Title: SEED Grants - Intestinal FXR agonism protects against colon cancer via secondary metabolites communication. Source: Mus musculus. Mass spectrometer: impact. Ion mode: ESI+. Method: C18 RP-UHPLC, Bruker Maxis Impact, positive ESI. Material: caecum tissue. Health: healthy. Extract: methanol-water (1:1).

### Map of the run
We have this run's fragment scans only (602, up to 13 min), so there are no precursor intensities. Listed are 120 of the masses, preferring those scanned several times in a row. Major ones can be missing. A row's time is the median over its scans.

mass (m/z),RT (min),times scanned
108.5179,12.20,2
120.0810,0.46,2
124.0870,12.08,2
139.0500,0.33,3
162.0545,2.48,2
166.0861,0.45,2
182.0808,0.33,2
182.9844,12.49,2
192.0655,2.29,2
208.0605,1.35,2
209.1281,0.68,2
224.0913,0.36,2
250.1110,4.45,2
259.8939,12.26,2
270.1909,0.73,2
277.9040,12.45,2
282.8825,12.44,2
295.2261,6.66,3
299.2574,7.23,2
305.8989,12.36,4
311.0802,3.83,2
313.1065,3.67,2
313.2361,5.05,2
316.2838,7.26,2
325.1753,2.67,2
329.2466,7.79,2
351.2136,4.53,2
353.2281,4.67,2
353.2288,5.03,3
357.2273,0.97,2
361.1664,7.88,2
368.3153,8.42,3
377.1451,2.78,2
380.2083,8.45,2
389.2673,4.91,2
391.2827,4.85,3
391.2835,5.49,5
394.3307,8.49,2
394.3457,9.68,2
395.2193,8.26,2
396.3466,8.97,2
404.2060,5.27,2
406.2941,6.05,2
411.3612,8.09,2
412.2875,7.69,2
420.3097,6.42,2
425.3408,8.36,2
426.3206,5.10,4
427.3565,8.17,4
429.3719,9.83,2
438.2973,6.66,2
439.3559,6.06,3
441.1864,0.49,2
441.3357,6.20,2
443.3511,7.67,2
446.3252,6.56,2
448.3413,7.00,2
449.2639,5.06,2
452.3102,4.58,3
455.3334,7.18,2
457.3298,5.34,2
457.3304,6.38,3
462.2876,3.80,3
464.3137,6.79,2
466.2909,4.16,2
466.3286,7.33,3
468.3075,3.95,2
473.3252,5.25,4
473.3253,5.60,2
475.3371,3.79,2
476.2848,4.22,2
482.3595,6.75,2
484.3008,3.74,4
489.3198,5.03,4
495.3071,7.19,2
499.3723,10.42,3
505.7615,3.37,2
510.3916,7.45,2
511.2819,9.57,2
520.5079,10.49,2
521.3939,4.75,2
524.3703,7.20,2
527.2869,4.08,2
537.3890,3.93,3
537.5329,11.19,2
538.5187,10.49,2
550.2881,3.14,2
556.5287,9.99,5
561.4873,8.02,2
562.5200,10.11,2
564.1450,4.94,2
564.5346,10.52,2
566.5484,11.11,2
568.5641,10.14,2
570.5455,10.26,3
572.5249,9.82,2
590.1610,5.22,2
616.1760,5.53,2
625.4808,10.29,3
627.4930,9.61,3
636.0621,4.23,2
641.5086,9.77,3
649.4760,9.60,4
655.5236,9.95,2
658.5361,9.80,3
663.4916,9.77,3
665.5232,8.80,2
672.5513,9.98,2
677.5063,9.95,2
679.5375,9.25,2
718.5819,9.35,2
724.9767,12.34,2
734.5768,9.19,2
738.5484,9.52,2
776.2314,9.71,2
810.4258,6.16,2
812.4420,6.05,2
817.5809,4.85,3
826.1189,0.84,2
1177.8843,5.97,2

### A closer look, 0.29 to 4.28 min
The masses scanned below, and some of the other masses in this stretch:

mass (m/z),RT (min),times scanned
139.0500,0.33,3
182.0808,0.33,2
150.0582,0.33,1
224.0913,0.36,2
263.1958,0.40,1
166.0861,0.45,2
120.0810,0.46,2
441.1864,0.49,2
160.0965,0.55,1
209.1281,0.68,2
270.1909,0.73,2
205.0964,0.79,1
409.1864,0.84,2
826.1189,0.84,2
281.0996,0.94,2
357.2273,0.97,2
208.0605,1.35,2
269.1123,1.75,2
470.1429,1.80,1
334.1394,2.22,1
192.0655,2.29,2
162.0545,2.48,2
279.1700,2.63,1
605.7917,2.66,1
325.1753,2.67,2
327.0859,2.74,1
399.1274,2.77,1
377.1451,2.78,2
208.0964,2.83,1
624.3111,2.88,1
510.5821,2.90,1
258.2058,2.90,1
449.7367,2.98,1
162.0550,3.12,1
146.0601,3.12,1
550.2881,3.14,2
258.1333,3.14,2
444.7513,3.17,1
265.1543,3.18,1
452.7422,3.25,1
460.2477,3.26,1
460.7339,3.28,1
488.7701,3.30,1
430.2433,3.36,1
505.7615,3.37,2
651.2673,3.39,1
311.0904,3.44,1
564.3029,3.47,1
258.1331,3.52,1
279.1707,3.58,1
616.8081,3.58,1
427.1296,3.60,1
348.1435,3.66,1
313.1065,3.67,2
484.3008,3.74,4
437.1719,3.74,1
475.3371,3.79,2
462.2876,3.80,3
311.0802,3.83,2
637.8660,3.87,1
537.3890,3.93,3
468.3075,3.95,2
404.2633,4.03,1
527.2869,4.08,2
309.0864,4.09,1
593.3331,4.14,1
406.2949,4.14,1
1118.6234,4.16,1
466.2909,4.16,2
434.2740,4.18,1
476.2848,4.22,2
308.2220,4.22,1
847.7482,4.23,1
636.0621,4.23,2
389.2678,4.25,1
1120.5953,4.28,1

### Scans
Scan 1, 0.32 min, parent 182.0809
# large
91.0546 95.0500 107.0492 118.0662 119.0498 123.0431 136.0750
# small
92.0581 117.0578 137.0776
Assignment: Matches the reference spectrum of Tyrosine. Formula C9H11NO3, ion [M+H]+, structure NC(Cc1ccc(O)cc1)C(=O)O. Could also be 3-Hydroxyphenylalanine (NC(Cc1cccc(O)c1)C(=O)O).
Peaks:
  91.0546 C7H7+ (C2H5NO3 lost)
  119.0498 C8H7O+ (CH5NO2 lost)
  123.0431 C7H7O2+ (C2H5NO lost)
  136.0750 C8H10NO+ (CH2O2 lost)

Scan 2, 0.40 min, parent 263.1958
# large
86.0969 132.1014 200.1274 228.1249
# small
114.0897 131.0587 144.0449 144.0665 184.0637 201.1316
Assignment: Best ion formula, uncertain: C12H27N2O4+. Estimated probability 0.84.
Peaks:
  86.0969 C5H12N+
  132.1014 C6H14NO2+
  200.1274 C10H18NO3+

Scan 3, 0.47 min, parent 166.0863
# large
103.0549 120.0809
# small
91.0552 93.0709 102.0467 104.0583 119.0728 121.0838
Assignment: [M+H]+ of Phenylalanine (C9H11NO2); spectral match. NC(Cc1ccccc1)C(=O)O.
Peaks:
  103.0549 C8H7+ (CH5NO2 lost)
  120.0809 C8H10N+ phenylalanine immonium

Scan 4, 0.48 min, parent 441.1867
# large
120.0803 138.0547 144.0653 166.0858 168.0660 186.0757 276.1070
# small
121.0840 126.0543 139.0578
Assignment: Ion C20H29N2O9+, likely [M+H]+ of C20H28N2O9; structure open. Estimated probability 0.99.
Peaks:
  120.0803 C8H10N+
  126.0543 C6H8NO2+
  138.0547 C7H8NO2+
  144.0653 C6H10NO3+
  166.0858 C9H12NO2+
  168.0660 C8H10NO3+
  186.0757 C8H12NO4+
  276.1070 C11H18NO7+

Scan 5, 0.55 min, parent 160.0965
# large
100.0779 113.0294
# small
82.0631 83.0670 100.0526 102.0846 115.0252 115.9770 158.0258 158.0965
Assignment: Ion formula C7H14NO3+; adduct and structure open. This scan alone may not settle the call. Some main peaks are unassigned, so the spectrum may be mixed.

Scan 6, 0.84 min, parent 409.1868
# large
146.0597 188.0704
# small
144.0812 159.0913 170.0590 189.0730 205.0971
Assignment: Ion formula C22H25N4O4+; adduct and structure open. Estimated probability 0.99.
Peaks:
  144.0812 C10H10N+
  146.0597 C9H8NO+
  159.0913 C10H11N2+
  188.0704 C11H10NO2+
  205.0971 C11H13N2O2+

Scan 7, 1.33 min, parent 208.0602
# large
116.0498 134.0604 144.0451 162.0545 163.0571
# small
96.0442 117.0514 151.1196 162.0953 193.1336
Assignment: Ion formula C10H10NO4+; adduct and structure open. This ion alone may not settle the call. Estimated probability 0.96.
Peaks:
  96.0442 C5H6NO+
  116.0498 C8H6N+ (C2H4O4 lost)
  134.0604 C8H8NO+ (C2H2O3 lost)
  144.0451 C9H6NO+ (CH2O2 + H2O lost)
  162.0545 C9H8NO2+ (CH2O2 lost)

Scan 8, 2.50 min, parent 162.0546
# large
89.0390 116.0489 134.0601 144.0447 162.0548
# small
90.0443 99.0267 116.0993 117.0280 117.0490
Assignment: Ion C9H8NO2+, likely [M+H]+ of C9H7NO2; structure open. Estimated probability 0.96. Likely class: Quinolines and derivatives.
Peaks:
  89.0390 C7H5+ (C2H3NO2 lost)
  116.0489 C8H6N+ (CH2O2 lost)
  134.0601 C8H8NO+ (CO lost)
  144.0447 C9H6NO+ (H2O lost)
  162.0548 C9H8NO2+ precursor

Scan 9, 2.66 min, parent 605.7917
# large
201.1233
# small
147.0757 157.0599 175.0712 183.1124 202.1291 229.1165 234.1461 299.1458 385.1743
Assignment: Low-mass fragments fit 157.0599 C6H9N2O3+, 147.0757 C5H11N2O3+. Formula: undetermined. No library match.

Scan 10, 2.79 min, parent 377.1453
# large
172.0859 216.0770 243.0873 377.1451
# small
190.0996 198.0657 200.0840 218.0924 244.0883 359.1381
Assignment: C17H20N4O6, seen as [M+H]+; assigned to Riboflavin, Cc1cc2nc3c(=O)[nH]c(=O)nc-3n(CC(O)C(O)C(O)CO)c2cc1C. Estimated probability 0.93.
Candidates for C17H20N4O6 [M+H]+, with the chance of each:
  Riboflavin, Cc1cc2nc3c(=O)[nH]c(=O)nc-3n(CC(O)C(O)C(O)CO)c2cc1C (93%)
  something else (7%)
Peaks:
  172.0859 C10H10N3+
  198.0657 C11H8N3O+
  216.0770 C11H10N3O2+
  243.0873 C12H11N4O2+
  377.1451 C17H21N4O6+ precursor

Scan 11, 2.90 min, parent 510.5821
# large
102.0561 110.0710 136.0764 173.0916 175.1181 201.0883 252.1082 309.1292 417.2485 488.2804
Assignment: Low-mass fragments fit 173.0916 C7H13N2O3+, 110.0710 C5H8N3+. Formula: undetermined. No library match.

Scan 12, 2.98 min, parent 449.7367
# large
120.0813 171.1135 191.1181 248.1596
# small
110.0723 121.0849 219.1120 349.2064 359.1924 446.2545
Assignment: Formula: undetermined. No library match.

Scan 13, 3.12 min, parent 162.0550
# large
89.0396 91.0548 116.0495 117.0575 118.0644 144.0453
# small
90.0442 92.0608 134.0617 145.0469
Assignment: Ion C9H8NO2+, likely [M+H]+ of C9H7NO2; structure open. This scan alone may not settle the call. Estimated probability 0.93.
Peaks:
  91.0548 C7H7+ (C2HNO2 lost)
  116.0495 C8H6N+ (CH2O2 lost)
  117.0575 C8H7N+•
  118.0644 C8H8N+ (CO2 lost)

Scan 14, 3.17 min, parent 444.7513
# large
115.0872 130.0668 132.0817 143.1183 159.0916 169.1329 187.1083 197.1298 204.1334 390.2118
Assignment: Low-mass fragments fit 169.1329 C9H17N2O+, 159.0916 C10H11N2+. Formula: undetermined. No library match.

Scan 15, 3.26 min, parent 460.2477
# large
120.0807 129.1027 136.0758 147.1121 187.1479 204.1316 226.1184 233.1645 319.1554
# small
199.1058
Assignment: Low-mass fragments fit 147.1121 C6H15N2O2+, 136.0758 C8H10NO+, 120.0807 C8H10N+. Formula: undetermined. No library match.

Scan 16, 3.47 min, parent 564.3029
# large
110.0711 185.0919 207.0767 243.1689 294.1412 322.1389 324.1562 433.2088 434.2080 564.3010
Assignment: Ion C27H42N5O8+, likely [M+H]+ of C27H41N5O8; structure open. Estimated probability 0.83.
Candidates for C27H41N5O8 [M+H]+, with the chance of each:
  CCC(C)C1NC(=O)C2CCCCN2C(=O)C2CCCN2C(=O)CC(C(=O)O)NC(=O)C2CC(CCN2)OC1=O (47%)
  something else (53%)
Peaks:
  110.0711 C5H8N3+
  185.0919 C8H13N2O3+
  207.0767 C10H11N2O3+
  243.1689 C12H23N2O3+
  322.1389 C15H20N3O5+
  434.2080 C25H28N3O4+
  564.3010 C27H42N5O8+ precursor

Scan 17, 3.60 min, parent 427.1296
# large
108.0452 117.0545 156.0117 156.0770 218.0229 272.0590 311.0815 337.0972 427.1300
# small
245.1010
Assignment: Low-mass fragments fit 117.0545 C5H9O3+. Formula: undetermined. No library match.

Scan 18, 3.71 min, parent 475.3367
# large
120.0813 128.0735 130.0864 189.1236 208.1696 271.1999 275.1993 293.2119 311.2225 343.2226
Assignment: Low-mass fragments fit 130.0864 C6H12NO2+. Ranked ion formulas (unconfirmed): C24H47N2O7+, score 0.13. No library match.

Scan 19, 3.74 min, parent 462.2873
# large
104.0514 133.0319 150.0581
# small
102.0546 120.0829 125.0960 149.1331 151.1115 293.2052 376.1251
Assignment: Best ion formula, uncertain: C23H44NO6S+. Estimated probability 0.60.
Peaks:
  102.0546 C4H8NO2+
  120.0829 C5H14NS+
  125.0960 C8H13O+
  133.0319 C5H9O2S+
  149.1331 C11H17+
  150.0581 C5H12NO2S+
  151.1115 C10H15O+

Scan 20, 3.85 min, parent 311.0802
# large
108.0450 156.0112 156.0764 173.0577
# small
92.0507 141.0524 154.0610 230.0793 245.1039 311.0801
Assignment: Likely Sulfadimethoxine, COc1cc(NS(=O)(=O)c2ccc(N)cc2)nc(OC)n1 (C12H14N4O4S, [M+H]+). Estimated probability 0.78.
Candidates for C12H14N4O4S [M+H]+, with the chance of each:
  Sulfadimethoxine, COc1cc(NS(=O)(=O)c2ccc(N)cc2)nc(OC)n1 (78%)
  sulphamoprine, COc1cc(OC)nc(NS(=O)(=O)c2ccc(N)cc2)n1 (9%)
  Sulfadoxine, COc1ncnc(NS(=O)(=O)c2ccc(N)cc2)c1OC (5%)
  something else (8%)
Peaks:
  108.0450 C6H6NO+
  154.0610 C6H8N3O2+
  156.0112 C6H6NO2S+
  156.0764 C6H10N3O2+
  173.0577 C9H7N3O+•
  311.0801 C12H15N4O4S+ precursor

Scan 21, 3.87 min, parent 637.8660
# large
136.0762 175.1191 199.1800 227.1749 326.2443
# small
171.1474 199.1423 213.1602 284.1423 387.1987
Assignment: Formula: undetermined. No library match.

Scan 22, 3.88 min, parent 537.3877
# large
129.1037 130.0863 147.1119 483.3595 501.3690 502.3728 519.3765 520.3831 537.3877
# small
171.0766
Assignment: Ion C30H53N2O6+, likely [M+H]+ of C30H52N2O6; structure open.

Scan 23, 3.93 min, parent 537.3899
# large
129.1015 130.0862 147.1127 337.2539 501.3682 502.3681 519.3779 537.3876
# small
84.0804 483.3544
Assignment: Ion C30H53N2O6+, likely [M+H]+ of C30H52N2O6; structure open. Estimated probability 0.96.
Peaks:
  84.0804 C5H10N+
  129.1015 C6H13N2O+
  130.0862 C6H12NO2+
  147.1127 C6H15N2O2+
  483.3544 C27H49NO6+•
  501.3682 C30H49N2O4+ (2 H2O lost)
  519.3779 C30H51N2O5+ (H2O lost)
  537.3876 C30H53N2O6+ precursor

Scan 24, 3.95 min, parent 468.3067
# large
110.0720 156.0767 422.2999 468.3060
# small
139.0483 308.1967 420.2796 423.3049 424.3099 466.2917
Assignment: Ion C24H42N3O6+, likely [M+H]+ of C24H41N3O6; structure open. This scan alone may not settle the call. Estimated probability 0.71.
Peaks:
  156.0767 C6H10N3O2+
  308.1967 C16H26N3O3+
  422.2999 C23H40N3O4+ (CH2O2 lost)
  468.3060 C24H42N3O6+ precursor

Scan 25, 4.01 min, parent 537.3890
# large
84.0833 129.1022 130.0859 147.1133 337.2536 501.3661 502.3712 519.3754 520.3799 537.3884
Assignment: Ion C30H53N2O6+, likely [M+H]+ of C30H52N2O6; structure open. Estimated probability 0.93.
Peaks:
  129.1022 C6H13N2O+
  130.0859 C6H12NO2+
  147.1133 C6H15N2O2+
  501.3661 C30H49N2O4+ (2 H2O lost)
  537.3884 C30H53N2O6+ precursor

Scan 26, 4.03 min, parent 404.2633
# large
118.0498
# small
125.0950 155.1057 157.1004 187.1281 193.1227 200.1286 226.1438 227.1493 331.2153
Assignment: Best ion formula, uncertain: C20H38NO7+. Estimated probability 0.52.
Peaks:
  118.0498 C4H8NO3+
  125.0950 C8H13O+
  155.1057 C9H15O2+
  157.1004 C12H13+
  193.1227 C12H17O2+
  200.1286 C10H18NO3+
  226.1438 C12H20NO3+

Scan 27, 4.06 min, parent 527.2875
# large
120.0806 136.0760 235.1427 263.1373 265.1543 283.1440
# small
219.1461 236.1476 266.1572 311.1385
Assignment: Ion C28H39N4O6+, likely [M+H]+ of C28H38N4O6; structure open. Estimated probability 0.99.
Candidates for C28H38N4O6 [M+H]+, with the chance of each:
  CC(C)C(N)C(=O)NC(Cc1ccc(O)cc1)C(=O)NC(Cc1ccccc1)C(=O)NC(C(=O)O)C(C)C (in silico) (19%)
  something else (81%)
Peaks:
  120.0806 C8H10N+
  136.0760 C8H10NO+
  235.1427 C13H19N2O2+
  265.1543 C14H21N2O3+
  283.1440 C17H19N2O2+
  311.1385 C18H19N2O3+

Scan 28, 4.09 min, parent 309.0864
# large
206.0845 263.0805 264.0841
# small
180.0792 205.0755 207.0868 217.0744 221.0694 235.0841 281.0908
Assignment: Ion C17H13N2O4+, likely [M+H]+ of C17H12N2O4; structure open. This scan alone may not settle the call. Estimated probability 0.87.
Candidates for C17H12N2O4 [M+H]+, with the chance of each:
  Flazin, O=C(O)c1cc2c([nH]c3ccccc32)c(-c2ccc(CO)o2)n1 (38%)
  Chaetominedione, O=c1[nH]c(O)c2cc3ccccc3nc2c1-c1ccc(CO)o1 (7%)
  something else (55%)
Peaks:
  205.0755 C14H9N2+
  263.0805 C16H11N2O2+ (CH2O2 lost)
  281.0908 C16H13N2O3+ (CO lost)

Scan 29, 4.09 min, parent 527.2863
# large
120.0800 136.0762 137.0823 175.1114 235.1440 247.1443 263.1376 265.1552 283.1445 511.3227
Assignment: Ion C28H39N4O6+, likely [M+H]+ of C28H38N4O6; structure open. This scan alone may not settle the call. Estimated probability 0.72.
Candidates for C28H38N4O6 [M+H]+, with the chance of each:
  Bilaid C, CC(C)C(NC(=O)C(N)Cc1ccc(O)cc1)C(=O)NC(C(=O)NC(Cc1ccccc1)C(=O)O)C(C)C (11%)
  CC(C)C(N)C(=O)NC(Cc1ccc(O)cc1)C(=O)NC(Cc1ccccc1)C(=O)NC(C(=O)O)C(C)C (in silico) (4%)
  something else (85%)
Peaks:
  120.0800 C8H10N+
  136.0762 C8H10NO+
  175.1114 C12H15O+
  235.1440 C13H19N2O2+
  247.1443 C14H19N2O2+
  263.1376 C14H19N2O3+
  265.1552 C14H21N2O3+
  283.1445 C17H19N2O2+

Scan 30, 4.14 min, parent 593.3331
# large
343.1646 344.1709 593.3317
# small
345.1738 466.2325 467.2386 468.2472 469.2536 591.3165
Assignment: Ion C33H45N4O6+, likely [M+H]+ of C33H44N4O6; structure open. Estimated probability 0.88.
Candidates for C33H44N4O6 [M+H]+, with the chance of each:
  CCC1=C(C)C(=O)NC1CC1=NC(=Cc2[nH]c(CC3NC(=O)C(CC)C3C)c(C)c2CCC(=O)O)C(CCC(=O)O)=C1C (in silico) (12%)
  CCC=C(C)C(Cc1[nH]c(C=C2N=C(CC3NC(=O)C(C)=C3CC)C(C)=C2CCC(=O)O)c(CCC(=O)O)c1C)NC=O (4%)
  something else (84%)
Peaks:
  343.1646 C19H23N2O4+
  466.2325 C26H32N3O5+
  468.2472 C26H34N3O5+
  593.3317 C33H45N4O6+ precursor

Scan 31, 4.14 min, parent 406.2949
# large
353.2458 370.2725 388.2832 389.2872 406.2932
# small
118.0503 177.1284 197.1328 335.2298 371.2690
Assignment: Ion C24H40NO4+, likely [M+H]+ of C24H39NO4; structure open. Estimated probability 0.75.
Candidates for C24H39NO4 [M+H]+, with the chance of each:
  CC(CCC(=O)O)C1CCC2C3C(=NO)CC4CC(O)CCC4(C)C3CCC12C (13%)
  CC(CCC(=O)O)C1CCC2C3NC(=O)CC4CC(O)CCC4(C)C3CCC12C (10%)
  CC(CCC(=O)O)C1CCC2C3CCC4CC(O)CCC4(C)C3CC(=O)NC12C (6%)
  CC(CCC(=O)O)C1CCC2C3C(N)C(=O)C4CC(O)CCC4(C)C3CCC12C (in silico) (6%)
  CC(CCC(=O)O)C1CCC2C1(C)CCC1C3(C)CCC(O)CC3CC(=O)C12N (4%)
  something else (61%)
Peaks:
  118.0503 C4H8NO3+
  197.1328 C15H17+
  353.2458 C24H33O2+ (2 H2O + NH3 lost)
  370.2725 C24H36NO2+ (2 H2O lost)
  388.2832 C24H38NO3+ (H2O lost)
  406.2932 C24H40NO4+ precursor

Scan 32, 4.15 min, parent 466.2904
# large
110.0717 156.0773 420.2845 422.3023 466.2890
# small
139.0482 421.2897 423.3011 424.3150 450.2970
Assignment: Best ion formula, uncertain: C24H40N3O6+. Estimated probability 0.69.
Peaks:
  110.0717 C5H8N3+
  156.0773 C6H10N3O2+
  420.2845 C23H38N3O4+ (CH2O2 lost)
  466.2890 C24H40N3O6+ precursor

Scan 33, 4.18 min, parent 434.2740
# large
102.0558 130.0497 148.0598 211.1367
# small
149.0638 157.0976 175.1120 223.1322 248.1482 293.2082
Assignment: Low-mass fragments fit 130.0497 C5H8NO3+. Ranked ion formulas (unconfirmed): C21H40NO8+, score 0.40. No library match.

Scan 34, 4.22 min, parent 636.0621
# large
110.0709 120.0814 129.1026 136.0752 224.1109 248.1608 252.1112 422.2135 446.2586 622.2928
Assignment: Low-mass fragments fit 136.0752 C8H10NO+, 129.1026 C6H13N2O+, 110.0709 C5H8N3+. Formula: undetermined. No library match.

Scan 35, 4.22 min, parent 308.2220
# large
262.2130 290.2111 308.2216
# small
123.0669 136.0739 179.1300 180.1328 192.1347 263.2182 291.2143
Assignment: Ion formula C18H30NO3+; adduct and structure open. This scan alone may not settle the call. Estimated probability 0.97.
Candidates for C18H29NO3 [M+H]+, with the chance of each:
  O=C(O)CC1(CN2CC3(CCCCC3)CC2=O)CCCCC1 (14%)
  something else (86%)
Peaks:
  179.1300 C11H17NO+•
  290.2111 C18H28NO2+ (H2O lost)
  308.2216 C18H30NO3+ precursor

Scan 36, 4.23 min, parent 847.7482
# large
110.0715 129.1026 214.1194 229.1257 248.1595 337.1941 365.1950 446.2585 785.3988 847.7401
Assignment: Low-mass fragments fit 129.1026 C6H13N2O+. Formula: undetermined. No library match.

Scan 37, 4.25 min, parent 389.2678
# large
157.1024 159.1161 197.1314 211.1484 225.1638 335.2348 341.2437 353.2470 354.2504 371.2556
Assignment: Ion C24H37O4+, likely [M+H-2H2O]+ of C24H40O6; structure open. Estimated probability 0.78.
Candidates, with the chance of each:
  3beta,7alpha,12alpha-Trihydroxychol-5-en-24-oic Acid, CC(CCC(=O)O)C1CCC2C3C(O)C=C4CC(O)CCC4(C)C3CC(O)C12C as [M+H-H2O]+ (11%)
  CC(CCC(=O)O)C1CCC2C3C(O)C(O)C4CC(O)CCC4(C)C3CC(O)C12C as [M+H-2H2O]+ (5%)
  CC(CCC(=O)O)C1CCC2C3C(=O)C(O)C4CC(O)CCC4(C)C3CCC12C as [M+H-H2O]+ (4%)
  something else (80%)
Peaks:
  159.1161 C12H15+
  197.1314 C15H17+
  211.1484 C16H19+
  225.1638 C17H21+
  353.2470 C24H33O2+ (2 H2O lost)

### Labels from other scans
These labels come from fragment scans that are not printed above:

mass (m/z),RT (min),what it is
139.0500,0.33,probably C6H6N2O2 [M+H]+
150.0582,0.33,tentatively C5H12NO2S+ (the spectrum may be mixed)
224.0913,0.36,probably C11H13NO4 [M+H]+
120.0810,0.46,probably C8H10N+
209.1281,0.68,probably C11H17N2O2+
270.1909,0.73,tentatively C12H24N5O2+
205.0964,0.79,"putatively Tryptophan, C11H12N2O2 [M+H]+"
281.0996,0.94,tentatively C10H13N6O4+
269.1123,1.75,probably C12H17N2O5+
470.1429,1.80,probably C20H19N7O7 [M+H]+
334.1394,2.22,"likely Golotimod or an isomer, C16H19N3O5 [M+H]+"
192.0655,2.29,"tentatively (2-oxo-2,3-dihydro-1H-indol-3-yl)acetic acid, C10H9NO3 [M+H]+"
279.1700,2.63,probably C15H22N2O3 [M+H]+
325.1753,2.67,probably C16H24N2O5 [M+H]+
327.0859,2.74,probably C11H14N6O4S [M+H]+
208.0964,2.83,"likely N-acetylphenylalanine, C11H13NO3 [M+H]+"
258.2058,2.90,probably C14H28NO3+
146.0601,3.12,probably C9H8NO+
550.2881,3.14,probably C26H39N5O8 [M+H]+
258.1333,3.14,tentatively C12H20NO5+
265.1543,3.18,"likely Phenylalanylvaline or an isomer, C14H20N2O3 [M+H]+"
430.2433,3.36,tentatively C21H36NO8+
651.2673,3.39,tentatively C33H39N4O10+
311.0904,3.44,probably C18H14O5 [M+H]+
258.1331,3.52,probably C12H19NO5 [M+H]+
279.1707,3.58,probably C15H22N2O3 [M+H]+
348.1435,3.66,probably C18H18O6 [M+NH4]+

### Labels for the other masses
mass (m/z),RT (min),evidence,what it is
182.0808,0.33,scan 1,"putatively Tyrosine or an isomer, C9H11NO3 [M+H]+"
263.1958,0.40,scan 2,tentatively C12H27N2O4+
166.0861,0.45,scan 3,"putatively Phenylalanine, C9H11NO2 [M+H]+"
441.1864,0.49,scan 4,probably C20H28N2O9 [M+H]+
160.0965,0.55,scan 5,probably C7H14NO3+ (the spectrum may be mixed)
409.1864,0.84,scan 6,C22H25N4O4+
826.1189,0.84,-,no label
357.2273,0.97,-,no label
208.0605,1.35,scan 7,probably C10H10NO4+
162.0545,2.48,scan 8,probably C9H7NO2 [M+H]+
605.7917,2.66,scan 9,no label
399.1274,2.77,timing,probably [M+Na]+ of the molecule that gives 377.1451 (Riboflavin)
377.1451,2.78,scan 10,"Riboflavin, C17H20N4O6 [M+H]+"
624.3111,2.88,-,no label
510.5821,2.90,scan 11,no label
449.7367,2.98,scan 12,no label
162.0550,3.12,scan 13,probably C9H7NO2 [M+H]+
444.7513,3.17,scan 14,no label
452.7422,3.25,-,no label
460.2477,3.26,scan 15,no label
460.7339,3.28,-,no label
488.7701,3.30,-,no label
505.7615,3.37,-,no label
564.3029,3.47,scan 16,probably C27H41N5O8 [M+H]+
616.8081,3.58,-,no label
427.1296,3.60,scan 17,no label
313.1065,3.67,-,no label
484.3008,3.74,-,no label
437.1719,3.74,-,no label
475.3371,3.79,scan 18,no label
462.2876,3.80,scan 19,tentatively C23H44NO6S+
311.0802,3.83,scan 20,"likely Sulfadimethoxine, C12H14N4O4S [M+H]+, often an added standard"
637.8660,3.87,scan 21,no label
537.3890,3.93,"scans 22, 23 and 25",probably C30H52N2O6 [M+H]+
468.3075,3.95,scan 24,probably C24H41N3O6 [M+H]+
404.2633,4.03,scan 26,tentatively C20H38NO7+
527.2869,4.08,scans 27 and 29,probably C28H38N4O6 [M+H]+
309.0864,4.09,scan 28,probably C17H12N2O4 [M+H]+
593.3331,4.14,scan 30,probably C33H44N4O6 [M+H]+
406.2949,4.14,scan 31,probably C24H39NO4 [M+H]+
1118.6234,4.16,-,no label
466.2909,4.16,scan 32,tentatively C24H40N3O6+
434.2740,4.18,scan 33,no label
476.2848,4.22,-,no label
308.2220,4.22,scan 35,probably C18H30NO3+
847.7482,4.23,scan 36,no label
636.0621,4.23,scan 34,no label
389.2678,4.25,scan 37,probably C24H40O6 [M+H-2H2O]+
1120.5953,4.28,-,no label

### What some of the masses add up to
- At 2.78 min, 2 masses probably come from one molecule, Riboflavin (C17H20N4O6): 377.1451 [M+H]+ and 399.1274 [M+Na]+.